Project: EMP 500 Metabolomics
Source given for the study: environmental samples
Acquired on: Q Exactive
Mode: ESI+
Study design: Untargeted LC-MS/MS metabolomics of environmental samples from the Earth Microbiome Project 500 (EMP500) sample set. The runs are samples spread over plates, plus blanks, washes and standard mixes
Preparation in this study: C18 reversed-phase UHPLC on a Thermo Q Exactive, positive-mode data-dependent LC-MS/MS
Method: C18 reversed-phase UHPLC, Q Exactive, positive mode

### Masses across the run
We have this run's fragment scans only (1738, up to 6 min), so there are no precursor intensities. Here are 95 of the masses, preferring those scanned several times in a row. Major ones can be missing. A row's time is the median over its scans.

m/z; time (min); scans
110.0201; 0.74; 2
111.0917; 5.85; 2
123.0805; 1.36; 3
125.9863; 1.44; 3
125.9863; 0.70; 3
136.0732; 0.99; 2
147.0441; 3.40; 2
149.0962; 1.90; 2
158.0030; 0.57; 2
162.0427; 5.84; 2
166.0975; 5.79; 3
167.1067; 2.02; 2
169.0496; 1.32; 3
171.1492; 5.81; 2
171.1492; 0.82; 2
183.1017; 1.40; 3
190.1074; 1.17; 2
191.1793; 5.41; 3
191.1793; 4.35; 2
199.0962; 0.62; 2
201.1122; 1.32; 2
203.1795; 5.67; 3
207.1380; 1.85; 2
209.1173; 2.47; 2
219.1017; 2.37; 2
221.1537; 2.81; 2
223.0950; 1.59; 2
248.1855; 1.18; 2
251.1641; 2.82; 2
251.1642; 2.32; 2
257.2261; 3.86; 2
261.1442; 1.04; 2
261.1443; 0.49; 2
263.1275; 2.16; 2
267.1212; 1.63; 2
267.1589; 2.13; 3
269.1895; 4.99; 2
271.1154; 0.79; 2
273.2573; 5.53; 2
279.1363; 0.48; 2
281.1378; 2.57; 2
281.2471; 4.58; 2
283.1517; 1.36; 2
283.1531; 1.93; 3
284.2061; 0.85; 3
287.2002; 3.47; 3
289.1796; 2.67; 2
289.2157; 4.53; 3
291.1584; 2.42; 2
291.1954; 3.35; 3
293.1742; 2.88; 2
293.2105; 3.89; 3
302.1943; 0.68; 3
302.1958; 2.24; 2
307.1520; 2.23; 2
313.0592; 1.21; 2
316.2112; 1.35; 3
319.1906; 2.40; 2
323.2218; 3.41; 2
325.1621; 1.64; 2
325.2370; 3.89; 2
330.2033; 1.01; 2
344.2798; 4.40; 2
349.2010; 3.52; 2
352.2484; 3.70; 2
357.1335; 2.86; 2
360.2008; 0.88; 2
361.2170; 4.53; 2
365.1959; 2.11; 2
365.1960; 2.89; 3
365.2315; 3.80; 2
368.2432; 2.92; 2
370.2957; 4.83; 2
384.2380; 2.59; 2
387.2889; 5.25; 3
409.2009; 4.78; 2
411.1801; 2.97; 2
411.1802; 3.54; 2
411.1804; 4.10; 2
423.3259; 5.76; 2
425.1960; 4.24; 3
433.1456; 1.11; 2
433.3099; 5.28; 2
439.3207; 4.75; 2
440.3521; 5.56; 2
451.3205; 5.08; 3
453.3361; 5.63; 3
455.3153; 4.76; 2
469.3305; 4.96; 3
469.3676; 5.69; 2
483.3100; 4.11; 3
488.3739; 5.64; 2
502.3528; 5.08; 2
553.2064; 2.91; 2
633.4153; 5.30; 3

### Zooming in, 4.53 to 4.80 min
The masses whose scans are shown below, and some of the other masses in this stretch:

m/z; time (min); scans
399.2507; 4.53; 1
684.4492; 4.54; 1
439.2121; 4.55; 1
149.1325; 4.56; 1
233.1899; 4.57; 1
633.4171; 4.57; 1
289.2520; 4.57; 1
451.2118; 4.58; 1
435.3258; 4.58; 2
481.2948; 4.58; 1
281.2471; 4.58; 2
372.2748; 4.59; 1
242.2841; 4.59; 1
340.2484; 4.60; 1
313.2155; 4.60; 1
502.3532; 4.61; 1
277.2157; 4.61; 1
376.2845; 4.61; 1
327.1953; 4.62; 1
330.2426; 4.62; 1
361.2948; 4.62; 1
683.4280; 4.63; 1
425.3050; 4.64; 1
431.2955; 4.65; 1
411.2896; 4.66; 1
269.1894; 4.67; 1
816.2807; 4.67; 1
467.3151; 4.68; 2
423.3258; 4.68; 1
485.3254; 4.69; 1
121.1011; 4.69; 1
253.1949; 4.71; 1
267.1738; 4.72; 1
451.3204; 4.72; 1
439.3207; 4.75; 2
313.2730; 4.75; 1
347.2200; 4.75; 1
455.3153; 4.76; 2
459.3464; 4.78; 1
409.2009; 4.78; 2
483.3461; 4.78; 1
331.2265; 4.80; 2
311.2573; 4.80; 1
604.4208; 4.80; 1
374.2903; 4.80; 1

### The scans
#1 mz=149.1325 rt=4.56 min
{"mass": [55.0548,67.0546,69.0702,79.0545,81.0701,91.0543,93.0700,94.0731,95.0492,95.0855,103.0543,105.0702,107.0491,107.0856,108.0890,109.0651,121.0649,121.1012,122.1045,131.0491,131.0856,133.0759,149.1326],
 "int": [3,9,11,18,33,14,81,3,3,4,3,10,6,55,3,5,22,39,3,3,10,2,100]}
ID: Ion formula C11H17+; adduct and structure open. Confidence 1.00.
Annotated peaks:
67.0546 = C5H7+ (loss of C6H10)
69.0702 = C5H9+ (loss of C6H8)
79.0545 = C6H7+ (loss of C5H10)
81.0701 = C6H9+ (loss of C5H8)
91.0543 = C7H7+ (loss of C4H10)
93.0700 = C7H9+ (loss of C4H8)
95.0855 = C7H11+ (loss of C4H6)
105.0702 = C8H9+ (loss of C3H8)
107.0856 = C8H11+ (loss of C3H6)
149.1326 = C11H17+ precursor

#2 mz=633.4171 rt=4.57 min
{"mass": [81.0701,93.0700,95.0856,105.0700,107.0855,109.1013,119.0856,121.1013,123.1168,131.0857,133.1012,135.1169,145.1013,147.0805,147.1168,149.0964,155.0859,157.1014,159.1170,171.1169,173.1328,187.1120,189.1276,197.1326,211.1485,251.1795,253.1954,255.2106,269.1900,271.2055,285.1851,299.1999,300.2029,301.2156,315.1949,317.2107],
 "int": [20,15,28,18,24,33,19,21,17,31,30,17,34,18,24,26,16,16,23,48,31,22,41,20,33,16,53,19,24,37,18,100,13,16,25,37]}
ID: Ion formula probably C40H57O6+. Confidence 0.63.
Annotated peaks:
81.0701 = C6H9+
93.0700 = C7H9+
95.0856 = C7H11+
105.0700 = C8H9+
107.0855 = C8H11+
109.1013 = C8H13+
119.0856 = C9H11+
147.0805 = C10H11O+
149.0964 = C10H13O+
155.0859 = C12H11+
157.1014 = C12H13+
171.1169 = C13H15+
187.1120 = C13H15O+
189.1276 = C13H17O+
197.1326 = C15H17+
211.1485 = C16H19+
251.1795 = C19H23+
253.1954 = C19H25+
255.2106 = C19H27+
269.1900 = C19H25O+
271.2055 = C19H27O+
285.1851 = C19H25O2+
299.1999 = C20H27O2+
301.2156 = C20H29O2+
315.1949 = C20H27O3+
317.2107 = C20H29O3+

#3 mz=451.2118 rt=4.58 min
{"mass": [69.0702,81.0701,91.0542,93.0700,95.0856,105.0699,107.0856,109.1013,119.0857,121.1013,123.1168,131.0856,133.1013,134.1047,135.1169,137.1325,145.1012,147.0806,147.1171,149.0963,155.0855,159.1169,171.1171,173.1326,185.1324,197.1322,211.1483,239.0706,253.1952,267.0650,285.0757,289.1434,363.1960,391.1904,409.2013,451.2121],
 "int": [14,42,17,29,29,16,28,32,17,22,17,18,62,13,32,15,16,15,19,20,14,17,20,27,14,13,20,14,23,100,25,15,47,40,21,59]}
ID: Ion formula probably C27H31O6+. Confidence 0.60.
Annotated peaks:
69.0702 = C5H9+
81.0701 = C6H9+
91.0542 = C7H7+
93.0700 = C7H9+
95.0856 = C7H11+
105.0699 = C8H9+
107.0856 = C8H11+
109.1013 = C8H13+
119.0857 = C9H11+
137.1325 = C10H17+
147.0806 = C10H11O+
149.0963 = C10H13O+
155.0855 = C12H11+
171.1171 = C13H15+
185.1324 = C14H17+
197.1322 = C15H17+
211.1483 = C16H19+
239.0706 = C15H11O3+
253.1952 = C19H25+
267.0650 = C16H11O4+
285.0757 = C16H13O5+
289.1434 = C17H21O4+
363.1960 = C24H27O3+ (loss of C3H4O3)
391.1904 = C25H27O4+ (loss of C2H4O2)
409.2013 = C25H29O5+ (loss of C2H2O)
451.2121 = C27H31O6+ precursor

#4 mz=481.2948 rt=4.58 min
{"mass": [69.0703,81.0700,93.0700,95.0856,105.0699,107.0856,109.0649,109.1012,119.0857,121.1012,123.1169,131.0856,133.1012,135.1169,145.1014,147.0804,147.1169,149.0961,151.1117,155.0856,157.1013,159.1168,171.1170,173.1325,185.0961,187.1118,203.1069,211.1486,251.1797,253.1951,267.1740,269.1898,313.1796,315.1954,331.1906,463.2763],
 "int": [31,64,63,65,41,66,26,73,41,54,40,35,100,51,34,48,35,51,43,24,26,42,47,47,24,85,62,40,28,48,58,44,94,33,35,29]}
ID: Ion formula probably C28H42NaO5+. This ion alone may not settle the call. Confidence 0.62.
Annotated peaks:
69.0703 = C5H9+
81.0700 = C6H9+
93.0700 = C7H9+
95.0856 = C7H11+
105.0699 = C8H9+
107.0856 = C8H11+
109.0649 = C7H9O+
109.1012 = C8H13+
119.0857 = C9H11+
147.0804 = C10H11O+
149.0961 = C10H13O+
151.1117 = C10H15O+
155.0856 = C12H11+
157.1013 = C12H13+
171.1170 = C13H15+
185.0961 = C13H13O+
187.1118 = C13H15O+
203.1069 = C13H15O2+
211.1486 = C16H19+
251.1797 = C19H23+
253.1951 = C19H25+
267.1740 = C19H23O+
269.1898 = C19H25O+
313.1796 = C20H25O3+
315.1954 = C20H27O3+
331.1906 = C20H27O4+

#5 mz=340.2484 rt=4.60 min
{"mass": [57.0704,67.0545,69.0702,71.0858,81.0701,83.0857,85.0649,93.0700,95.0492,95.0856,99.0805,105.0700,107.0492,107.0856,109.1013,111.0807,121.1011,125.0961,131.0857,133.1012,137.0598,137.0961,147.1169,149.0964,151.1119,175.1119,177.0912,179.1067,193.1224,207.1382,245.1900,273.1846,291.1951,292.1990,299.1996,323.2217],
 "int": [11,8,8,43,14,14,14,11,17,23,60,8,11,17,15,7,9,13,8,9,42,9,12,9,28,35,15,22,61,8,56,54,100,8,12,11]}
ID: Ion formula C19H34NO4+; adduct and structure open. Confidence 1.00. Likely class: Fatty Acyls.
Annotated peaks:
57.0704 = C4H9+
67.0545 = C5H7+
69.0702 = C5H9+
71.0858 = C5H11+
81.0701 = C6H9+
83.0857 = C6H11+
85.0649 = C5H9O+
93.0700 = C7H9+
95.0492 = C6H7O+
95.0856 = C7H11+
99.0805 = C6H11O+
105.0700 = C8H9+
107.0492 = C7H7O+
107.0856 = C8H11+
109.1013 = C8H13+
111.0807 = C7H11O+
125.0961 = C8H13O+
137.0598 = C8H9O2+
137.0961 = C9H13O+
149.0964 = C10H13O+
151.1119 = C10H15O+
175.1119 = C12H15O+
177.0912 = C11H13O2+
179.1067 = C11H15O2+
193.1224 = C12H17O2+
207.1382 = C13H19O2+
245.1900 = C17H25O+
273.1846 = C18H25O2+
291.1951 = C18H27O3+
323.2217 = C19H31O4+ (loss of NH3)

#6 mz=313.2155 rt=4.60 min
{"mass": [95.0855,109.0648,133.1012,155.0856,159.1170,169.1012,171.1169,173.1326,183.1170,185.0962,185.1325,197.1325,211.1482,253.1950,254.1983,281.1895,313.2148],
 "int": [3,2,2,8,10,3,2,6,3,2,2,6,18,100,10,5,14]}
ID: Ion formula C21H29O2+; adduct and structure open. Confidence 1.00. Likely class: Prenol lipids.
Annotated peaks:
155.0856 = C12H11+
197.1325 = C15H17+
211.1482 = C16H19+
253.1950 = C19H25+ (loss of C2H4O2)
281.1895 = C20H25O+ (loss of CH4O)
313.2148 = C21H29O2+ precursor

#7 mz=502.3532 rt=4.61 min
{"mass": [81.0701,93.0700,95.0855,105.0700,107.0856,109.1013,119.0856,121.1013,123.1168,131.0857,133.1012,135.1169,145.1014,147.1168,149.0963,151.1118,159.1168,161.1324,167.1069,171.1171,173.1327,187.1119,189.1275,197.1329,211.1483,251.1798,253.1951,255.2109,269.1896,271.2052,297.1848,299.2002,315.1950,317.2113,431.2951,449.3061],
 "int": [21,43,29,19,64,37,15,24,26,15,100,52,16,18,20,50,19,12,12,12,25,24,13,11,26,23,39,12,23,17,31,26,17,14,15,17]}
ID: Ion C30H48NO5+, likely [M+NH4]+ of C30H44O5; structure open. Confidence 0.98.
Annotated peaks:
81.0701 = C6H9+
93.0700 = C7H9+
95.0855 = C7H11+
105.0700 = C8H9+
107.0856 = C8H11+
109.1013 = C8H13+
119.0856 = C9H11+
149.0963 = C10H13O+
151.1118 = C10H15O+
161.1324 = C12H17+
167.1069 = C10H15O2+
171.1171 = C13H15+
187.1119 = C13H15O+
189.1275 = C13H17O+
197.1329 = C15H17+
211.1483 = C16H19+
251.1798 = C19H23+
253.1951 = C19H25+
255.2109 = C19H27+
269.1896 = C19H25O+
271.2052 = C19H27O+
297.1848 = C20H25O2+
299.2002 = C20H27O2+
315.1950 = C20H27O3+
317.2113 = C20H29O3+
431.2951 = C30H39O2+
449.3061 = C30H41O3+ (loss of 2 H2O + NH3)

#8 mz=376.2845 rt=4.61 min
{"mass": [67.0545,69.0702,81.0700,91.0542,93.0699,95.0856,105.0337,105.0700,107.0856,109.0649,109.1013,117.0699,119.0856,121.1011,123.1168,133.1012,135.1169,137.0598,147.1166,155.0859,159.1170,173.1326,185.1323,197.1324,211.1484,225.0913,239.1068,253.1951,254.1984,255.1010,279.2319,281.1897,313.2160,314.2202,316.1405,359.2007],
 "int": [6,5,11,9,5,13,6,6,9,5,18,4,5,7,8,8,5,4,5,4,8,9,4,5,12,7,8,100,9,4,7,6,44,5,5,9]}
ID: Ion C23H38NO3+, likely [M+NH4]+ of C23H34O3; structure open.

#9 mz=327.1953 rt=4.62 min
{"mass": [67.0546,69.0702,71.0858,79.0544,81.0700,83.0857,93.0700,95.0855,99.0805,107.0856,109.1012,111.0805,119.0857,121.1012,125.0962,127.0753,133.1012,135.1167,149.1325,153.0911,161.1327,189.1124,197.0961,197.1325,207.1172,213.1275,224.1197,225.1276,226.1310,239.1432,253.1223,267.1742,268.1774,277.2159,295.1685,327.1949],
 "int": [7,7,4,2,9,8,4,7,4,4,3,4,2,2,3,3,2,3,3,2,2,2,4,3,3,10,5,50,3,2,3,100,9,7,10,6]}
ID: Ion C21H27O3+, likely [M+H]+ of C21H26O3; structure open. Confidence 0.70. Likely class: Prenol lipids.
Annotated peaks:
67.0546 = C5H7+
69.0702 = C5H9+
71.0858 = C5H11+
81.0700 = C6H9+
83.0857 = C6H11+
93.0700 = C7H9+
95.0855 = C7H11+
99.0805 = C6H11O+
111.0805 = C7H11O+
213.1275 = C15H17O+
225.1276 = C16H17O+
267.1742 = C19H23O+ (loss of C2H4O2)
295.1685 = C20H23O2+ (loss of CH4O)
327.1949 = C21H27O3+ precursor
Candidates, with the chance of each:
COC(=O)C1(C)CCCC2(C)C1=CC(=O)c1cc(C(C)C)ccc12 as [M+H]+: 0.44
COC(=O)C1(C)CCCC2(C)c3ccc(C(C)C)cc3C(=O)C(O)C12 as [M+H-H2O]+: 0.16
not listed: 0.40

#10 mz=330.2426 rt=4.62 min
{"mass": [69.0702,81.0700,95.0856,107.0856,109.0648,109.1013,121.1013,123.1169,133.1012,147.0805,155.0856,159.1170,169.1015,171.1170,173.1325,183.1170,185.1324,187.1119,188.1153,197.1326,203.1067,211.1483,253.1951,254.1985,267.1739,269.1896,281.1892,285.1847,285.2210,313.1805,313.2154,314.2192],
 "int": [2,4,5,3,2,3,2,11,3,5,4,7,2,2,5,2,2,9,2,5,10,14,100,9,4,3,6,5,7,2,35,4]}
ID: Level 4: C21H32NO2+.
Annotated peaks:
81.0700 = C6H9+
95.0856 = C7H11+
147.0805 = C10H11O+
155.0856 = C12H11+
187.1119 = C13H15O+
197.1326 = C15H17+
203.1067 = C13H15O2+
211.1483 = C16H19+
253.1951 = C19H25+ (loss of C2H7NO2)
281.1892 = C20H25O+
285.1847 = C19H25O2+ (loss of C2H7N)
285.2210 = C20H29O+ (loss of CH3NO)
313.2154 = C21H29O2+ (loss of NH3)

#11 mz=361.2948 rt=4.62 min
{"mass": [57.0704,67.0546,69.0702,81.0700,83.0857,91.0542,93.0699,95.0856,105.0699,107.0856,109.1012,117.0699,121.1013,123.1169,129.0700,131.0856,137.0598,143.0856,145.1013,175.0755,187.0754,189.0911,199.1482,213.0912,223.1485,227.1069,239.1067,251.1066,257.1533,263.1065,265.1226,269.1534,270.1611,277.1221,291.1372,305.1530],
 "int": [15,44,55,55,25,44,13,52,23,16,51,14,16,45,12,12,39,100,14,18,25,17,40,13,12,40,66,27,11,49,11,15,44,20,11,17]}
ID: Fragments with one fitting formula: 143.0856 C11H11+, 129.0700 C10H9+, 117.0699 C9H9+, 109.1012 C8H13+, 107.0856 C8H11+, 105.0699 C8H9+, 95.0856 C7H11+, 93.0699 C7H9+, 91.0542 C7H7+, 83.0857 C6H11+, 81.0700 C6H9+, 69.0702 C5H9+, 67.0546 C5H7+, 57.0704 C4H9+. Often a marker: 91.0542 (benzyl or tropylium); isomers are possible. No confident formula. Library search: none.

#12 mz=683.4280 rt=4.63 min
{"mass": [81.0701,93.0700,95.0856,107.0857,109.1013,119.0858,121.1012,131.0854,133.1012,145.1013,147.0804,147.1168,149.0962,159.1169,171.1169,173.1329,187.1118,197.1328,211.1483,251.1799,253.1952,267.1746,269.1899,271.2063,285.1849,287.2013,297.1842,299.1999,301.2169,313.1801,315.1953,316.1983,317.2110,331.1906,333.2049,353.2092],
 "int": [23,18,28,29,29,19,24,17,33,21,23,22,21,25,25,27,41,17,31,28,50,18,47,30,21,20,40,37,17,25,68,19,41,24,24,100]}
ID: Fragments with one fitting formula: 171.1169 C13H15+, 119.0858 C9H11+, 109.1013 C8H13+, 107.0857 C8H11+, 95.0856 C7H11+, 93.0700 C7H9+, 81.0701 C6H9+. Tentative formulas, best first: C37H64O9P+, score 0.35. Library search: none.

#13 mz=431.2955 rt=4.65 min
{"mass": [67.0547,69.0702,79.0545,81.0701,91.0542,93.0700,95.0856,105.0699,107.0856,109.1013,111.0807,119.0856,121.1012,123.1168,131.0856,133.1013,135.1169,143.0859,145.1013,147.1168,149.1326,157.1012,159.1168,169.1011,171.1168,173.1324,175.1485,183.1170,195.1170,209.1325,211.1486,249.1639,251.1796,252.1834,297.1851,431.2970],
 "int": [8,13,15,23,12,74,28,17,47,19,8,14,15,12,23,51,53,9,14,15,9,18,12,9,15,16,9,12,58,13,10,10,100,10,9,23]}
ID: Tentative formulas, best first: C30H39O2+, score 0.72. If C30H39O2+: fragment formulas: 297.1851 C20H25O2+, 251.1796 C19H23+, 249.1639 C19H21+, 211.1486 C16H19+, 209.1325 C16H17+, 195.1170 C15H15+, 183.1170 C14H15+, 175.1485 C13H19+, 171.1168 C13H15+, 169.1011 C13H13+, 157.1012 C12H13+, 149.1326 C11H17+, 143.0859 C11H11+, 119.0856 C9H11+, 111.0807 C7H11O+, 109.1013 C8H13+, 107.0856 C8H11+, 105.0699 C8H9+, 95.0856 C7H11+, 93.0700 C7H9+, 91.0542 C7H7+, 81.0701 C6H9+, 79.0545 C6H7+, 69.0702 C5H9+, 67.0547 C5H7+. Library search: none.

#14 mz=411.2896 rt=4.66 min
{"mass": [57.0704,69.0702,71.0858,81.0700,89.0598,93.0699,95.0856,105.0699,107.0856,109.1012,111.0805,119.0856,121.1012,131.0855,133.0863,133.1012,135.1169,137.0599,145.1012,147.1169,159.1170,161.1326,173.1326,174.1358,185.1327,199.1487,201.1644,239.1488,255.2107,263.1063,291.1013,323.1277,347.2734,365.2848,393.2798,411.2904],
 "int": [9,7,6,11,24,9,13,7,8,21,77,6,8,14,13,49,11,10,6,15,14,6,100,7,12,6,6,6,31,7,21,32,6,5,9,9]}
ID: Ion C27H39O3+, likely [M+H]+ of C27H38O3; structure open. Confidence 0.79.
Annotated peaks:
57.0704 = C4H9+
69.0702 = C5H9+
71.0858 = C5H11+
81.0700 = C6H9+
93.0699 = C7H9+
95.0856 = C7H11+
105.0699 = C8H9+
107.0856 = C8H11+
109.1012 = C8H13+
111.0805 = C7H11O+
119.0856 = C9H11+
137.0599 = C8H9O2+
161.1326 = C12H17+
185.1327 = C14H17+
199.1487 = C15H19+
201.1644 = C15H21+
255.2107 = C19H27+
347.2734 = C26H35+ (loss of CH2O2 + H2O)
365.2848 = C26H37O+ (loss of CH2O2)
393.2798 = C27H37O2+ (loss of H2O)
411.2904 = C27H39O3+ precursor

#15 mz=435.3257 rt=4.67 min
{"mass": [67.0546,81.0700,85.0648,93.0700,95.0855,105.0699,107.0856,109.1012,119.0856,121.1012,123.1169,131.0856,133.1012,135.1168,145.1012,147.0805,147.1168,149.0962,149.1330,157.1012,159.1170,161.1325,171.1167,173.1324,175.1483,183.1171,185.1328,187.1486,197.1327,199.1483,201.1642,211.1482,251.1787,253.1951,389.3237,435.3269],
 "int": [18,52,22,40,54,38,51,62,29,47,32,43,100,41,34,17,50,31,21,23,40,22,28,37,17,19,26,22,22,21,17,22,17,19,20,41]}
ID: Ion formula C30H43O2+; adduct and structure open. Confidence 1.00.
Annotated peaks:
67.0546 = C5H7+
81.0700 = C6H9+
85.0648 = C5H9O+
93.0700 = C7H9+
95.0855 = C7H11+
105.0699 = C8H9+
107.0856 = C8H11+
109.1012 = C8H13+
119.0856 = C9H11+
147.0805 = C10H11O+
149.0962 = C10H13O+
149.1330 = C11H17+
157.1012 = C12H13+
161.1325 = C12H17+
171.1167 = C13H15+
175.1483 = C13H19+
183.1171 = C14H15+
185.1328 = C14H17+
187.1486 = C14H19+
197.1327 = C15H17+
199.1483 = C15H19+
201.1642 = C15H21+
211.1482 = C16H19+
251.1787 = C19H23+
253.1951 = C19H25+
435.3269 = C30H43O2+ precursor

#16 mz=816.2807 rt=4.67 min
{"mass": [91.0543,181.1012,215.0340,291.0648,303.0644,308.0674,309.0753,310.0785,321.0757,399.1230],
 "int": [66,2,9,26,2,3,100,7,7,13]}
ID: Ion formula probably C50H42NO10+. Confidence 0.67.
Annotated peaks:
91.0543 = C7H7+
215.0340 = C12H7O4+
291.0648 = C18H11O4+
309.0753 = C18H13O5+
321.0757 = C19H13O5+
399.1230 = C25H19O5+
Candidates for C50H38O10 [M+NH4]+, with the chance of each:
O=C(Cc1ccccc1)Oc1c(OC(=O)Cc2ccccc2)c(-c2ccc(O)cc2)c(OC(=O)Cc2ccccc2)c(OC(=O)Cc2ccccc2)c1-c1ccc(O)cc1: 0.45
not listed: 0.55

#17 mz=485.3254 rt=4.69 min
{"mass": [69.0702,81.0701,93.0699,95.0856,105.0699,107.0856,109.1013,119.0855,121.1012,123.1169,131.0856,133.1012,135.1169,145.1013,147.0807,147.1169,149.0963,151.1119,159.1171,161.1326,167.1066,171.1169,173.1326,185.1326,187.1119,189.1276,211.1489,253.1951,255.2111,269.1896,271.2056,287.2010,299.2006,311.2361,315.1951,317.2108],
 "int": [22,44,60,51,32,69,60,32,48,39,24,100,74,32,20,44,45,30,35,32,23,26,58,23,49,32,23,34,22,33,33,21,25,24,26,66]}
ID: Appears at about the same time as scan 7, and together they fit one molecule, C30H44O5, as [M+NH4]+ there and [M+H]+ here. The ion is then C30H45O5+.
Annotated peaks:
69.0702 = C5H9+
81.0701 = C6H9+
93.0699 = C7H9+
95.0856 = C7H11+
105.0699 = C8H9+
107.0856 = C8H11+
109.1013 = C8H13+
119.0855 = C9H11+
147.0807 = C10H11O+
149.0963 = C10H13O+
151.1119 = C10H15O+
161.1326 = C12H17+
167.1066 = C10H15O2+
171.1169 = C13H15+
185.1326 = C14H17+
187.1119 = C13H15O+
189.1276 = C13H17O+
211.1489 = C16H19+
253.1951 = C19H25+
255.2111 = C19H27+
269.1896 = C19H25O+
271.2056 = C19H27O+
287.2010 = C19H27O2+
299.2006 = C20H27O2+
311.2361 = C22H31O+
315.1951 = C20H27O3+
317.2108 = C20H29O3+

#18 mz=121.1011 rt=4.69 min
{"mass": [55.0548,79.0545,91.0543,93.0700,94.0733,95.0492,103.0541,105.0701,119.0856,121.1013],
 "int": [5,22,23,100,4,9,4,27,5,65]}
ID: Ion formula C9H13+; adduct and structure open. Confidence 1.00.
Annotated peaks:
55.0548 = C4H7+ (loss of C5H6)
79.0545 = C6H7+ (loss of C3H6)
91.0543 = C7H7+ (loss of C2H6)
93.0700 = C7H9+ (loss of C2H4)
105.0701 = C8H9+ (loss of CH4)

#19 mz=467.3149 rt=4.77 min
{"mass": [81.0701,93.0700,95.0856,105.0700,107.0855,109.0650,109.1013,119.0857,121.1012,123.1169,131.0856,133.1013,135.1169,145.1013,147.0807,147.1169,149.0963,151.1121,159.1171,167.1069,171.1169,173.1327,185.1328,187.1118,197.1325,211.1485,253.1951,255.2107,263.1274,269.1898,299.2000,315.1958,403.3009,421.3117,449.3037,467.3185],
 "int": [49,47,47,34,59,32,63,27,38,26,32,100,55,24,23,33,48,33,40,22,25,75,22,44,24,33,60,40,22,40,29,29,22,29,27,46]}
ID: Ion formula C30H43O4+; adduct and structure open. Confidence 0.99.
Annotated peaks:
81.0701 = C6H9+
93.0700 = C7H9+
95.0856 = C7H11+
105.0700 = C8H9+
107.0855 = C8H11+
109.0650 = C7H9O+
109.1013 = C8H13+
119.0857 = C9H11+
147.0807 = C10H11O+
149.0963 = C10H13O+
151.1121 = C10H15O+
167.1069 = C10H15O2+
171.1169 = C13H15+
185.1328 = C14H17+
187.1118 = C13H15O+
197.1325 = C15H17+
211.1485 = C16H19+
253.1951 = C19H25+
255.2107 = C19H27+
263.1274 = C15H19O4+
269.1898 = C19H25O+
299.2000 = C20H27O2+
315.1958 = C20H27O3+
403.3009 = C29H39O+ (loss of CH2O2 + H2O)
421.3117 = C29H41O2+ (loss of CH2O2)
449.3037 = C30H41O3+ (loss of H2O)
467.3185 = C30H43O4+ precursor

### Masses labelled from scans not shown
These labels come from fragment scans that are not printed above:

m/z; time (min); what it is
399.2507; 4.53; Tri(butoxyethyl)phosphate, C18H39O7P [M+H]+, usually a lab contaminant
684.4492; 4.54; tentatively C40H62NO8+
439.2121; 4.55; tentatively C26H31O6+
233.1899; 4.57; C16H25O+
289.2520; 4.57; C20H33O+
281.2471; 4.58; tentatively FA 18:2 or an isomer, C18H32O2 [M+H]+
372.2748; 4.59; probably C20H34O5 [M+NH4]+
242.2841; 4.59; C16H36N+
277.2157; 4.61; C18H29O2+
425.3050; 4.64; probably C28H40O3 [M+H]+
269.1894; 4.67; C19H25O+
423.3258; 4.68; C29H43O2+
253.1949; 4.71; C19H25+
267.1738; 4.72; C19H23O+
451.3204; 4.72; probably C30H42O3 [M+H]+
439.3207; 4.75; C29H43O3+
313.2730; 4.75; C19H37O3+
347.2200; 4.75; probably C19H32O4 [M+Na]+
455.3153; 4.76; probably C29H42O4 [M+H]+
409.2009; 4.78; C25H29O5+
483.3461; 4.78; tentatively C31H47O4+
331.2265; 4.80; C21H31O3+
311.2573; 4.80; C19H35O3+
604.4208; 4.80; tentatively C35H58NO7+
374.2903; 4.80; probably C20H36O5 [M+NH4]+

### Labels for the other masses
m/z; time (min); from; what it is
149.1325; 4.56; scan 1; C11H17+
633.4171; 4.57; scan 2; tentatively C40H57O6+
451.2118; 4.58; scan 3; tentatively C27H31O6+
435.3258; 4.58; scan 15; C30H43O2+
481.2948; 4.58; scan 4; tentatively C28H42NaO5+
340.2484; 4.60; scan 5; C19H34NO4+
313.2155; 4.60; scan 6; C21H29O2+
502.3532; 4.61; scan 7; probably C30H44O5 [M+NH4]+
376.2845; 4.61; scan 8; probably C23H34O3 [M+NH4]+
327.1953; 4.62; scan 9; probably C21H26O3 [M+H]+
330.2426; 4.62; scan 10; C21H32NO2+
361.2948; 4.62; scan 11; not assigned
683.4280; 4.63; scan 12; not assigned
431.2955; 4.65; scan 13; not assigned
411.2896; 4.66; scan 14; probably C27H38O3 [M+H]+
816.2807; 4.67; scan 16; tentatively C50H42NO10+
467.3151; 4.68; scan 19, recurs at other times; C30H43O4+ (perhaps background, or a peak's tail)
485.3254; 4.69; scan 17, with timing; probably [M+H]+ of the molecule that gives 502.3532 (C30H44O5)
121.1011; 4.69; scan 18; C9H13+
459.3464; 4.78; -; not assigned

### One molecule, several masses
- At 4.61 min, 2 masses probably come from one molecule, C30H44O5: 502.3532 [M+NH4]+ and 485.3254 [M+H]+.